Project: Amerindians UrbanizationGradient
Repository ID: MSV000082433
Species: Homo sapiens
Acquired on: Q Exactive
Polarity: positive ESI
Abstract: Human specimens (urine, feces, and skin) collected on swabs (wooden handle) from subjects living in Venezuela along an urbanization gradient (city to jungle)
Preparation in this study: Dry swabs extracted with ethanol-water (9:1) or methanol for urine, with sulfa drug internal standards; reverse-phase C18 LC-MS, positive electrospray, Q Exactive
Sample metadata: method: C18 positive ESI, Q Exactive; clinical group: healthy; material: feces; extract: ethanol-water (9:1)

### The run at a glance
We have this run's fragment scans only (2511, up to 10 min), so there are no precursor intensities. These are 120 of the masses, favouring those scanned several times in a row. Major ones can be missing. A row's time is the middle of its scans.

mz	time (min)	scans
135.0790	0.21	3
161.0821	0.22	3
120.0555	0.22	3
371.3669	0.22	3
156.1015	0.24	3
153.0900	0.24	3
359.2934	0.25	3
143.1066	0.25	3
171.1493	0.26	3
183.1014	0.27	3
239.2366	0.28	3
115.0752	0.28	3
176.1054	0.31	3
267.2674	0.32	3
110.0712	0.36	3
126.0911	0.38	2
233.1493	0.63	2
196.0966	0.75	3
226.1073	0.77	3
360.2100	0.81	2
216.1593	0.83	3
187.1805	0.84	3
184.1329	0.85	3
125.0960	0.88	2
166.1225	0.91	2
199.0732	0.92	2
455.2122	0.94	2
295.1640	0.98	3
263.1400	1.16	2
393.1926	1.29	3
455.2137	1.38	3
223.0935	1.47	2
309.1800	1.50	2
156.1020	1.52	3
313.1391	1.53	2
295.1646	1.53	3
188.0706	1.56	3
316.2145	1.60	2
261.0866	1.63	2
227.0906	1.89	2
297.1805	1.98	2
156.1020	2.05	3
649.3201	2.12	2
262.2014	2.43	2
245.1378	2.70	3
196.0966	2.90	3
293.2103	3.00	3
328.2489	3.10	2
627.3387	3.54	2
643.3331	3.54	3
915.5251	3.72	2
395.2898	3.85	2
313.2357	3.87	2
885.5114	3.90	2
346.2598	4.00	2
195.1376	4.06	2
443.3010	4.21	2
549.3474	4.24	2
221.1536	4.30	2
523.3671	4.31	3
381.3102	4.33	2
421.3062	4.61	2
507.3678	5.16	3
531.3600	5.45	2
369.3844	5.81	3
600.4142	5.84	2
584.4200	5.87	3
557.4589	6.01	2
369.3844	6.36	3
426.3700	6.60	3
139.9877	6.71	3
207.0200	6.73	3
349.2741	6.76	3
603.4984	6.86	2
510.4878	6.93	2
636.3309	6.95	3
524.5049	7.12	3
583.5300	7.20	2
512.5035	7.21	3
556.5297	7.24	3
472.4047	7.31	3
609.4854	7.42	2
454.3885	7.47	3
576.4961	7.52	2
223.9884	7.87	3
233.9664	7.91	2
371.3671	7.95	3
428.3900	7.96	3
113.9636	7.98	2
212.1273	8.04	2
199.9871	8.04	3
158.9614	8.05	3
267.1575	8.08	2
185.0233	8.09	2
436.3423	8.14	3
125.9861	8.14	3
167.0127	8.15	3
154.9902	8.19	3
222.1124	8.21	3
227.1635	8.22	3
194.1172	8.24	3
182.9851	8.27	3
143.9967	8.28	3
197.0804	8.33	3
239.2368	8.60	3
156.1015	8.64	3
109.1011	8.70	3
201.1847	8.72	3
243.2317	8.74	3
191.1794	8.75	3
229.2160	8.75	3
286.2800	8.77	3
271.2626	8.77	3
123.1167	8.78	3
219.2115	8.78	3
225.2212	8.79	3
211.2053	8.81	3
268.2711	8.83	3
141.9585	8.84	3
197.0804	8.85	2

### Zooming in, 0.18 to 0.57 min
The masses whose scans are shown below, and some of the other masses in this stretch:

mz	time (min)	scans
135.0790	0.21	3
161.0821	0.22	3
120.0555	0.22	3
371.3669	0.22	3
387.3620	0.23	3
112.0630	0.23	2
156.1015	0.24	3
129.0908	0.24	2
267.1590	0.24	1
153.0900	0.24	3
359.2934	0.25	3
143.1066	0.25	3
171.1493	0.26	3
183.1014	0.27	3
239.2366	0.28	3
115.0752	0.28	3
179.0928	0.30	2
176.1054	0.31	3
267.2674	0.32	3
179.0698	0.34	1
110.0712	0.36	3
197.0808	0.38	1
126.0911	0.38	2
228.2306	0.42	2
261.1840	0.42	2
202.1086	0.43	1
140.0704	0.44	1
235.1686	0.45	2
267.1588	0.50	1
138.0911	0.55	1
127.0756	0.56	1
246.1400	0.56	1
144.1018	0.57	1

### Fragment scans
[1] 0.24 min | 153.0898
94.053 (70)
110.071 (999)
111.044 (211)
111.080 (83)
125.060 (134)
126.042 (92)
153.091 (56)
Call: C9H13O2+; most likely C9H12O2 as [M+H]+. No structure assigned.

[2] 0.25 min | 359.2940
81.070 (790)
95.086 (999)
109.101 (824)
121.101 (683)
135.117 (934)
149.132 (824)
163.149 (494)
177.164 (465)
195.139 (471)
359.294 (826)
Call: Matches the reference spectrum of Lithocholic acid. Formula C24H40O3, ion [M+H-H2O]+, structure CC(CCC(=O)O)C1CCC2C3CCC4CC(O)CCC4(C)C3CCC12C. Class: Lipids and lipid-like molecules > Steroids and steroid derivatives.
Assigned peaks:
  m/z 359.294 C24H39O2+ precursor
  m/z 195.139 C12H19O2+
  m/z 177.164 C13H21+
  m/z 163.149 C12H19+
  m/z 149.132 C11H17+
  m/z 109.101 C8H13+
  m/z 95.086 C7H11+
  m/z 81.070 C6H9+

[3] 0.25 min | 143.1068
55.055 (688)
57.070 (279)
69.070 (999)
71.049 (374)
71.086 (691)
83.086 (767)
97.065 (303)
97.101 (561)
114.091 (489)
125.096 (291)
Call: C8H15O2+; most likely C8H14O2 as [M+H]+. No structure assigned. Confidence 0.81.
Assigned peaks:
  m/z 125.096 C8H13O+ (loss of H2O)
  m/z 97.101 C7H13+ (loss of CH2O2)
  m/z 97.065 C6H9O+ (loss of C2H6O)
  m/z 83.086 C6H11+ (loss of C2H4O2)
  m/z 71.086 C5H11+ (loss of C3H4O2)
  m/z 71.049 C4H7O+ (loss of C4H8O)
  m/z 69.070 C5H9+ (loss of C3H6O2)
  m/z 57.070 C4H9+ (loss of C4H6O2)
  m/z 55.055 C4H7+ (loss of C4H8O2)
Structure candidates for C8H14O2 [M+H]+, most likely first:
  CCCC1CCCC(=O)O1 0.10
  not listed 0.90

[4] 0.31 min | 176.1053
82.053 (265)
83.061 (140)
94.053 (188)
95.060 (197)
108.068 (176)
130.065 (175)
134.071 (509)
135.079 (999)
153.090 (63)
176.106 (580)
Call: Tentative composition C9H15NNaO+. This ion alone may not settle the call. Confidence 0.67.

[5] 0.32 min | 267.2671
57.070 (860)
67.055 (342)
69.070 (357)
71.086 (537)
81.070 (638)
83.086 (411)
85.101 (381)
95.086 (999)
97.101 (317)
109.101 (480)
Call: Ion formula C18H35O+; adduct and structure open. Confidence 1.00.
Assigned peaks:
  m/z 109.101 C8H13+
  m/z 97.101 C7H13+
  m/z 95.086 C7H11+
  m/z 85.101 C6H13+
  m/z 83.086 C6H11+
  m/z 81.070 C6H9+
  m/z 71.086 C5H11+
  m/z 69.070 C5H9+
  m/z 67.055 C5H7+
  m/z 57.070 C4H9+

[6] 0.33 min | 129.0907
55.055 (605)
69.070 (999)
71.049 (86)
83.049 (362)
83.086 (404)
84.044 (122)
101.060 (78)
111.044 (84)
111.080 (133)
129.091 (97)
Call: C7H13O2+; most likely C7H12O2 as [M+H]+. No structure assigned. Confidence 0.88.
Assigned peaks:
  m/z 129.091 C7H13O2+ precursor
  m/z 111.080 C7H11O+ (loss of H2O)
  m/z 101.060 C5H9O2+ (loss of C2H4)
  m/z 83.086 C6H11+ (loss of CH2O2)
  m/z 83.049 C5H7O+ (loss of C2H6O)
  m/z 71.049 C4H7O+ (loss of C3H6O)
  m/z 69.070 C5H9+ (loss of C2H4O2)
  m/z 55.055 C4H7+ (loss of C3H6O2)

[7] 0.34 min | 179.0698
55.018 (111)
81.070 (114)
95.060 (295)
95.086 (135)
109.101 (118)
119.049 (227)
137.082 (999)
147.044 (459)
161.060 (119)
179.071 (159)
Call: Ion formula C10H11O3+; adduct and structure open.

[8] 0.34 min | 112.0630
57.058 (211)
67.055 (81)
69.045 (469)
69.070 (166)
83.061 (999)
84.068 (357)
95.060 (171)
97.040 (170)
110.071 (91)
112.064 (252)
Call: Mass differences fit CO to 84.068. Fragments with one fitting formula: 97.040 C4H5N2O+, 95.060 C5H7N2+, 83.061 C4H7N2+, 69.045 C3H5N2+, 67.055 C5H7+.

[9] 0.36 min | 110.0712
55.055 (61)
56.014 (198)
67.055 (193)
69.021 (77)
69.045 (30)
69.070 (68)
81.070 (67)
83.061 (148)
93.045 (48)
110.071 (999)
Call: C5H8N3+; most likely C5H7N3 as [M+H]+. No structure assigned.

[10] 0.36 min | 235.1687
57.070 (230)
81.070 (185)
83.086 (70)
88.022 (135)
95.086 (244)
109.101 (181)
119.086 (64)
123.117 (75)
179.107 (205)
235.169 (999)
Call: [M+H]+ of C15H22O2; probably 3,5-Ditert-butyl-4-hydroxybenzaldehyde, CC(C)(C)c1cc(C=O)cc(C(C)(C)C)c1O or a near isomer. Confidence 0.77.
Assigned peaks:
  m/z 235.169 C15H23O2+ precursor
  m/z 179.107 C11H15O2+ (loss of C4H8)
  m/z 123.117 C9H15+
  m/z 119.086 C9H11+
  m/z 109.101 C8H13+
  m/z 95.086 C7H11+
  m/z 83.086 C6H11+
  m/z 81.070 C6H9+
  m/z 57.070 C4H9+
Structure candidates for C15H22O2 [M+H]+, most likely first:
  3,5-Ditert-butyl-4-hydroxybenzaldehyde, CC(C)(C)c1cc(C=O)cc(C(C)(C)C)c1O 0.47
  3,5-Di-tert-butylsalicylaldehyde, CC(C)(C)c1cc(C=O)c(O)c(C(C)(C)C)c1 0.09
  not listed 0.44

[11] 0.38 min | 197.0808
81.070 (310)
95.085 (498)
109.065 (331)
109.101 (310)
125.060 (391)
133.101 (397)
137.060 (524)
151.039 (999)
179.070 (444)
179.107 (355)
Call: C10H13O4+; most likely C10H12O4 as [M+H]+. No structure assigned. Confidence 0.82.
Assigned peaks:
  m/z 179.070 C10H11O3+ (loss of H2O)
  m/z 151.039 C8H7O3+ (loss of C2H6O)
  m/z 137.060 C8H9O2+ (loss of C2H4O2)
  m/z 125.060 C7H9O2+ (loss of C3H4O2)
  m/z 109.101 C8H13+ (loss of C2O4)
  m/z 109.065 C7H9O+ (loss of C3H4O3)
  m/z 95.085 C7H11+
  m/z 81.070 C6H9+
Structure candidates for C10H12O4 [M+H]+, most likely first:
  beta-Hydroxypropiovanillone, COc1cc(C(=O)CCO)ccc1O 0.19
  not listed 0.81

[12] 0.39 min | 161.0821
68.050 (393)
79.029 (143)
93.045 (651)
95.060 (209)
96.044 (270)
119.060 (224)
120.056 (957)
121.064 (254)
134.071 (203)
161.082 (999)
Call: Ion formula C8H9N4+; adduct and structure open. Confidence 1.00.
Assigned peaks:
  m/z 161.082 C8H9N4+ precursor
  m/z 134.071 C7H8N3+ (loss of HCN)
  m/z 121.064 C6H7N3+•
  m/z 120.056 C6H6N3+ (loss of C2H3N)
  m/z 119.060 C7H7N2+ (loss of CH2N2)
  m/z 95.060 C5H7N2+ (loss of C3H2N2)
  m/z 93.045 C5H5N2+ (loss of C3H4N2)
  m/z 79.029 C4H3N2+ (loss of C4H6N2)
  m/z 68.050 C4H6N+ (loss of C4H3N3)

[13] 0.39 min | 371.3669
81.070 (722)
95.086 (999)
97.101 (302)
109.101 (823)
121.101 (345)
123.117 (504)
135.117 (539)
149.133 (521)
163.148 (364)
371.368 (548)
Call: Ion formula C27H47+; adduct and structure open. Confidence 1.00. Class: Steroids and steroid derivatives.
Assigned peaks:
  m/z 371.368 C27H47+ precursor
  m/z 163.148 C12H19+
  m/z 149.133 C11H17+
  m/z 123.117 C9H15+
  m/z 109.101 C8H13+
  m/z 97.101 C7H13+
  m/z 95.086 C7H11+
  m/z 81.070 C6H9+

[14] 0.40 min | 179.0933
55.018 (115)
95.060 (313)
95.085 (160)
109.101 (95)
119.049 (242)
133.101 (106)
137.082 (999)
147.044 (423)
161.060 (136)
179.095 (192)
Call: Tentative composition C8H11N4O+. This scan alone may not settle the call. Confidence 0.59.
Assigned peaks:
  m/z 179.095 C8H11N4O+ precursor
  m/z 137.082 C6H9N4+ (loss of C2H2O)
  m/z 95.060 C5H7N2+ (loss of C3H4N2O)
  m/z 55.018 C3H3O+

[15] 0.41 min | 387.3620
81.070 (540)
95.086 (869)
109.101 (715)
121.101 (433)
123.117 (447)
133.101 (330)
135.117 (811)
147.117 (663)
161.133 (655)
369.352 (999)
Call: C27H47O+; most likely C27H46O as [M+H]+. No structure assigned. Confidence 0.96. Class: Steroids and steroid derivatives.
Assigned peaks:
  m/z 369.352 C27H45+ (loss of H2O)
  m/z 161.133 C12H17+
  m/z 147.117 C11H15+
  m/z 133.101 C10H13+
  m/z 123.117 C9H15+
  m/z 109.101 C8H13+
  m/z 95.086 C7H11+
  m/z 81.070 C6H9+
Structure candidates for C27H46O [M+H]+, most likely first:
  Cholestan-3-One, CC(C)CCCC(C)C1CCC2C3CCC4CC(=O)CCC4(C)C3CCC12C 0.17
  CC(C)CCCC(C)C1CCC2C3CCC4CC(O)CCC45CC35CCC12C 0.05
  not listed 0.78

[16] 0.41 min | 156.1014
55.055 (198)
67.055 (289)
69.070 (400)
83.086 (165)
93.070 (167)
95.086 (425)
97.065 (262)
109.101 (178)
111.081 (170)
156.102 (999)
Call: Ion formula C8H14NO2+; adduct and structure open. Confidence 0.99.
Assigned peaks:
  m/z 156.102 C8H14NO2+ precursor
  m/z 111.081 C7H11O+ (loss of CH3NO)
  m/z 97.065 C6H9O+ (loss of C2H5NO)
  m/z 95.086 C7H11+ (loss of CH3NO2)
  m/z 93.070 C7H9+ (loss of CH5NO2)
  m/z 83.086 C6H11+ (loss of C2H3NO2)
  m/z 69.070 C5H9+ (loss of C3H5NO2)
  m/z 67.055 C5H7+ (loss of C3H7NO2)
  m/z 55.055 C4H7+

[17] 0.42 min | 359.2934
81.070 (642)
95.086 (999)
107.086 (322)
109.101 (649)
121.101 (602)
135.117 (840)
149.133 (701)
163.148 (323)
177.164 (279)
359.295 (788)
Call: [M+H-H2O]+ of Lithocholic acid (C24H40O3); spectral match. CC(CCC(=O)O)C1CCC2C3CCC4CC(O)CCC4(C)C3CCC12C. Compound class: Lipids and lipid-like molecules > Steroids and steroid derivatives.
Assigned peaks:
  m/z 359.295 C24H39O2+ precursor
  m/z 177.164 C13H21+
  m/z 163.148 C12H19+
  m/z 149.133 C11H17+
  m/z 109.101 C8H13+
  m/z 107.086 C8H11+
  m/z 95.086 C7H11+
  m/z 81.070 C6H9+

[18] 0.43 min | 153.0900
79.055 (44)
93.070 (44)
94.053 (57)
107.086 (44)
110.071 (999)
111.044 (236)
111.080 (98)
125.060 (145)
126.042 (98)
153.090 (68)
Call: C9H13O2+; most likely C9H12O2 as [M+H]+. No structure assigned.

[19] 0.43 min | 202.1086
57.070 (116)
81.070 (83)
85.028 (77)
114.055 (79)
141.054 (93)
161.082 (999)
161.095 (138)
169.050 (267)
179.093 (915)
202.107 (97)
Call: Ion formula C10H12N5+; adduct and structure open. Confidence 0.99.
Assigned peaks:
  m/z 202.107 C10H12N5+ precursor
  m/z 161.095 C9H11N3+•
  m/z 161.082 C8H9N4+ (loss of C2H3N)
  m/z 81.070 C6H9+
  m/z 57.070 C4H9+

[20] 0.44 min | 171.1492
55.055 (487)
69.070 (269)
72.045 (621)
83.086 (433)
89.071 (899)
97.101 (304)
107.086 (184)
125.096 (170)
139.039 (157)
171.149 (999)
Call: Likely 3-Cyclohexyl-1,1-dimethylurea, CN(C)C(=O)NC1CCCCC1 (C9H18N2O, [M+H]+). Confidence 0.79.
Assigned peaks:
  m/z 171.149 C9H19N2O+ precursor
  m/z 125.096 C8H13O+ (loss of CH6N2)
  m/z 107.086 C8H11+
  m/z 97.101 C7H13+ (loss of C2H6N2O)
  m/z 89.071 C3H9N2O+ (loss of C6H10)
  m/z 83.086 C6H11+ from *C1CCCCC1
  m/z 72.045 C3H6NO+ (loss of C6H13N)
  m/z 69.070 C5H9+
  m/z 55.055 C4H7+
Structure candidates for C9H18N2O [M+H]+, most likely first:
  3-Cyclohexyl-1,1-dimethylurea, CN(C)C(=O)NC1CCCCC1 0.79
  N,N,4,4,6-pentamethyl-5,6-dihydro-1,3-oxazin-2-amine, CC1CC(C)(C)N=C(N(C)C)O1 0.05
  not listed 0.16

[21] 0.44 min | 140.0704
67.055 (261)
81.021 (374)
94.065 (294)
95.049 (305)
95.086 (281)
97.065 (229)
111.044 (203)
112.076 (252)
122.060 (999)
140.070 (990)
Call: Ion formula C7H10NO2+; adduct and structure open. Confidence 0.98.
Assigned peaks:
  m/z 140.070 C7H10NO2+ precursor
  m/z 122.060 C7H8NO+ (loss of H2O)
  m/z 112.076 C6H10NO+ (loss of CO)
  m/z 111.044 C6H7O2+ (loss of CH3N)
  m/z 97.065 C6H9O+ (loss of HNCO)
  m/z 95.049 C6H7O+ (loss of CH3NO)
  m/z 94.065 C6H8N+ (loss of CH2O2)
  m/z 81.021 C4H3NO+•
  m/z 67.055 C5H7+ (loss of C2H3NO2)

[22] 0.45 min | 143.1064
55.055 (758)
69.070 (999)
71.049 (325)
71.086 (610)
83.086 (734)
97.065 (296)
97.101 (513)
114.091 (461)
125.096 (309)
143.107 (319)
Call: C8H15O2+; most likely C8H14O2 as [M+H]+. No structure assigned. Confidence 0.81.
Assigned peaks:
  m/z 143.107 C8H15O2+ precursor
  m/z 125.096 C8H13O+ (loss of H2O)
  m/z 97.101 C7H13+ (loss of CH2O2)
  m/z 97.065 C6H9O+ (loss of C2H6O)
  m/z 83.086 C6H11+ (loss of C2H4O2)
  m/z 71.086 C5H11+ (loss of C3H4O2)
  m/z 71.049 C4H7O+ (loss of C4H8O)
  m/z 69.070 C5H9+ (loss of C3H6O2)
  m/z 55.055 C4H7+ (loss of C4H8O2)
Structure candidates for C8H14O2 [M+H]+, most likely first:
  CCCC1CCCC(=O)O1 0.10
  not listed 0.90

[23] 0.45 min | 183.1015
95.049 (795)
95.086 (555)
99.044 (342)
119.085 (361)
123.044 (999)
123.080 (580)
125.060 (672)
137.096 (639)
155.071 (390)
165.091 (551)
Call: Ion formula C10H15O3+; adduct and structure open. Confidence 1.00.
Assigned peaks:
  m/z 165.091 C10H13O2+ (loss of H2O)
  m/z 155.071 C8H11O3+ (loss of C2H4)
  m/z 137.096 C9H13O+ (loss of CH2O2)
  m/z 125.060 C7H9O2+ (loss of C3H6O)
  m/z 123.080 C8H11O+ (loss of C2H4O2)
  m/z 123.044 C7H7O2+ (loss of C3H8O)
  m/z 119.085 C9H11+ (loss of CH2O2 + H2O)
  m/z 99.044 C5H7O2+ (loss of C5H8O)
  m/z 95.086 C7H11+ (loss of C3H4O3)
  m/z 95.049 C6H7O+ (loss of C4H8O2)

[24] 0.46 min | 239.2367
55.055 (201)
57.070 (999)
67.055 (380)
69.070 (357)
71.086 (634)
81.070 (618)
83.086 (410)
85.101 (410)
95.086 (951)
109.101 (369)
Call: Ion formula C16H31O+; adduct and structure open. Confidence 1.00. Class: Fatty Acyls.
Assigned peaks:
  m/z 109.101 C8H13+
  m/z 95.086 C7H11+
  m/z 85.101 C6H13+
  m/z 83.086 C6H11+
  m/z 81.070 C6H9+
  m/z 71.086 C5H11+
  m/z 69.070 C5H9+
  m/z 67.055 C5H7+
  m/z 57.070 C4H9+
  m/z 55.055 C4H7+

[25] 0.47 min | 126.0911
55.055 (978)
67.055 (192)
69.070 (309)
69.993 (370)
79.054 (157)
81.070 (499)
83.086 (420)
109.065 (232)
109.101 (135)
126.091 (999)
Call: Ion formula C7H12NO+; adduct and structure open. Confidence 1.00.
Assigned peaks:
  m/z 126.091 C7H12NO+ precursor
  m/z 109.065 C7H9O+ (loss of NH3)
  m/z 83.086 C6H11+ (loss of HNCO)
  m/z 81.070 C6H9+ (loss of CH3NO)
  m/z 79.054 C6H7+ (loss of CH5NO)
  m/z 69.070 C5H9+ (loss of C2H3NO)
  m/z 67.055 C5H7+ (loss of C2H5NO)
  m/z 55.055 C4H7+ (loss of C3H5NO)

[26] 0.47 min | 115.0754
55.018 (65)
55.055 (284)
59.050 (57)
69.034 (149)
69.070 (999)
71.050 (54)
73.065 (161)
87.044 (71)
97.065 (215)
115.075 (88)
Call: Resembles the [M+H]+ spectrum of Mevalolactone (CC1(O)CCOC(=O)C1, m/z 131.0703); the precursor differs by -O. So [M+H]+ of C6H10O2. Most simply one oxygen fewer (a deoxy form), position undetermined. Treat the relationship as a lead only.
Assigned peaks:
  m/z 115.075 C6H11O2+ precursor
  m/z 97.065 C6H9O+ (loss of H2O)
  m/z 87.044 C4H7O2+ (loss of C2H4)
  m/z 73.065 C4H9O+ (loss of C2H2O)
  m/z 71.050 C4H7O+ (loss of C2H4O)
  m/z 69.070 C5H9+ (loss of CH2O2)
  m/z 69.034 C4H5O+ (loss of C2H6O)
  m/z 59.050 C3H7O+ (loss of C3H4O)
  m/z 55.055 C4H7+ (loss of C2H4O2)

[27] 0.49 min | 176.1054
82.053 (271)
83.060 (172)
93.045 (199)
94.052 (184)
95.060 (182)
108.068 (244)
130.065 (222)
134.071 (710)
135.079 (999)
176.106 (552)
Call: Tentative composition C11H14NO+. This spectrum alone may not be enough to confirm it.

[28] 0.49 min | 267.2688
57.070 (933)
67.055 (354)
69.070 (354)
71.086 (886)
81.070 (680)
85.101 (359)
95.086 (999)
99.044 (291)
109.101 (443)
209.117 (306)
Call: Ion formula C18H35O+; adduct and structure open. Confidence 1.00.
Assigned peaks:
  m/z 109.101 C8H13+
  m/z 95.086 C7H11+
  m/z 85.101 C6H13+
  m/z 81.070 C6H9+
  m/z 71.086 C5H11+
  m/z 69.070 C5H9+
  m/z 67.055 C5H7+
  m/z 57.070 C4H9+

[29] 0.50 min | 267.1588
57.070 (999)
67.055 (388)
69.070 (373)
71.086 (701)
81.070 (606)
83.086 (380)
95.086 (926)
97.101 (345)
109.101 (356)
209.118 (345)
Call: Ion formula C15H23O4+; adduct and structure open. Confidence 0.98.
Assigned peaks:
  m/z 209.118 C12H17O3+ (loss of C3H6O)
  m/z 109.101 C8H13+
  m/z 97.101 C7H13+
  m/z 95.086 C7H11+
  m/z 83.086 C6H11+
  m/z 81.070 C6H9+
  m/z 71.086 C5H11+
  m/z 69.070 C5H9+
  m/z 67.055 C5H7+
  m/z 57.070 C4H9+

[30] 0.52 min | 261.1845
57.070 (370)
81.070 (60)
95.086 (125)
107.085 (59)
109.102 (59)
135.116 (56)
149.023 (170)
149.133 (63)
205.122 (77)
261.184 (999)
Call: Mass differences fit C4H8 to 205.122. Fragments with one fitting formula: 149.133 C11H17+, 109.102 C8H13+, 107.085 C8H11+, 95.086 C7H11+, 81.070 C6H9+, 57.070 C4H9+.

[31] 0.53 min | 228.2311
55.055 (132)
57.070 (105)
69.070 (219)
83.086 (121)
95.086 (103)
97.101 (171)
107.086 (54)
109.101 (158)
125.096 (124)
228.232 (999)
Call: Ion formula C14H30NO+; adduct and structure open. Confidence 0.95.
Assigned peaks:
  m/z 228.232 C14H30NO+ precursor
  m/z 125.096 C8H13O+
  m/z 109.101 C8H13+
  m/z 107.086 C8H11+
  m/z 97.101 C7H13+
  m/z 95.086 C7H11+
  m/z 83.086 C6H11+
  m/z 69.070 C5H9+
  m/z 57.070 C4H9+
  m/z 55.055 C4H7+

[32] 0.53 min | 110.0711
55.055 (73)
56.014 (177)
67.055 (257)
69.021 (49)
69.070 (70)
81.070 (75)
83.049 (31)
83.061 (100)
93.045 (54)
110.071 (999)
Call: C5H8N3+; most likely C5H7N3 as [M+H]+. No structure assigned.

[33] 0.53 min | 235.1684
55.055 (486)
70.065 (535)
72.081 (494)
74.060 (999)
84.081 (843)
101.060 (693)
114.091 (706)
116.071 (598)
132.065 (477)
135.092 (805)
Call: Fragments with one fitting formula: 84.081 C5H10N+, 72.081 C4H10N+, 70.065 C4H8N+, 55.055 C4H7+.

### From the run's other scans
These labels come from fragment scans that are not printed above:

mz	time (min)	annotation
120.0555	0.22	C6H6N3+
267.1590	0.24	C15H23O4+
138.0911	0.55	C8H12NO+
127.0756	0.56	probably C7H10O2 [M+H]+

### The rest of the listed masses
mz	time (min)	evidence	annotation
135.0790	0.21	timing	probably [M+H-H2O]+ of the molecule that gives 153.0900 (C9H12O2)
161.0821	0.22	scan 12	C8H9N4+
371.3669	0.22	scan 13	C27H47+
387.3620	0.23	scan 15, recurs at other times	probably C27H46O [M+H]+ (perhaps background, or a peak's tail)
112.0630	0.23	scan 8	unassigned
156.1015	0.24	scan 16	C8H14NO2+
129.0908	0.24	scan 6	probably C7H12O2 [M+H]+
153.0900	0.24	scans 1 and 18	probably C9H12O2 [M+H]+
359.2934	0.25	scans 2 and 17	putatively Lithocholic acid, C24H40O3 [M+H-H2O]+
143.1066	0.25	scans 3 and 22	probably C8H14O2 [M+H]+
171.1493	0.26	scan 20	likely 3-Cyclohexyl-1,1-dimethylurea, C9H18N2O [M+H]+
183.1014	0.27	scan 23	C10H15O3+
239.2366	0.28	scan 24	C16H31O+
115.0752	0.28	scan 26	probably C6H10O2 [M+H]+
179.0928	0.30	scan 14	tentatively C8H11N4O+
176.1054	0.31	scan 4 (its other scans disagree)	tentatively C9H15NNaO+
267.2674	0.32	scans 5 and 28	C18H35O+
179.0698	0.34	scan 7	probably C10H11O3+
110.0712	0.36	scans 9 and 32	probably C5H7N3 [M+H]+
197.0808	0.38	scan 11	probably C10H12O4 [M+H]+
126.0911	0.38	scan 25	C7H12NO+
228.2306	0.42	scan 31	C14H30NO+
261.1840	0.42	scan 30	unassigned
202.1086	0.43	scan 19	C10H12N5+
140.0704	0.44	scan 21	C7H10NO2+
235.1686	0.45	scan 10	likely 3,5-Ditert-butyl-4-hydroxybenzaldehyde or an isomer, C15H22O2 [M+H]+, usually a lab contaminant
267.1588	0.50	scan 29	C15H23O4+
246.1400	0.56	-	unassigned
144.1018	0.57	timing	probably [M+NH4]+ of the molecule that gives 127.0756 (C7H10O2)

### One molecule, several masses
- At 0.24 min, 2 masses probably come from one molecule, C9H12O2: 153.0900 [M+H]+ and 135.0790 [M+H-H2O]+.
- At 0.56 min, 2 masses probably come from one molecule, C7H10O2: 127.0756 [M+H]+ and 144.1018 [M+NH4]+.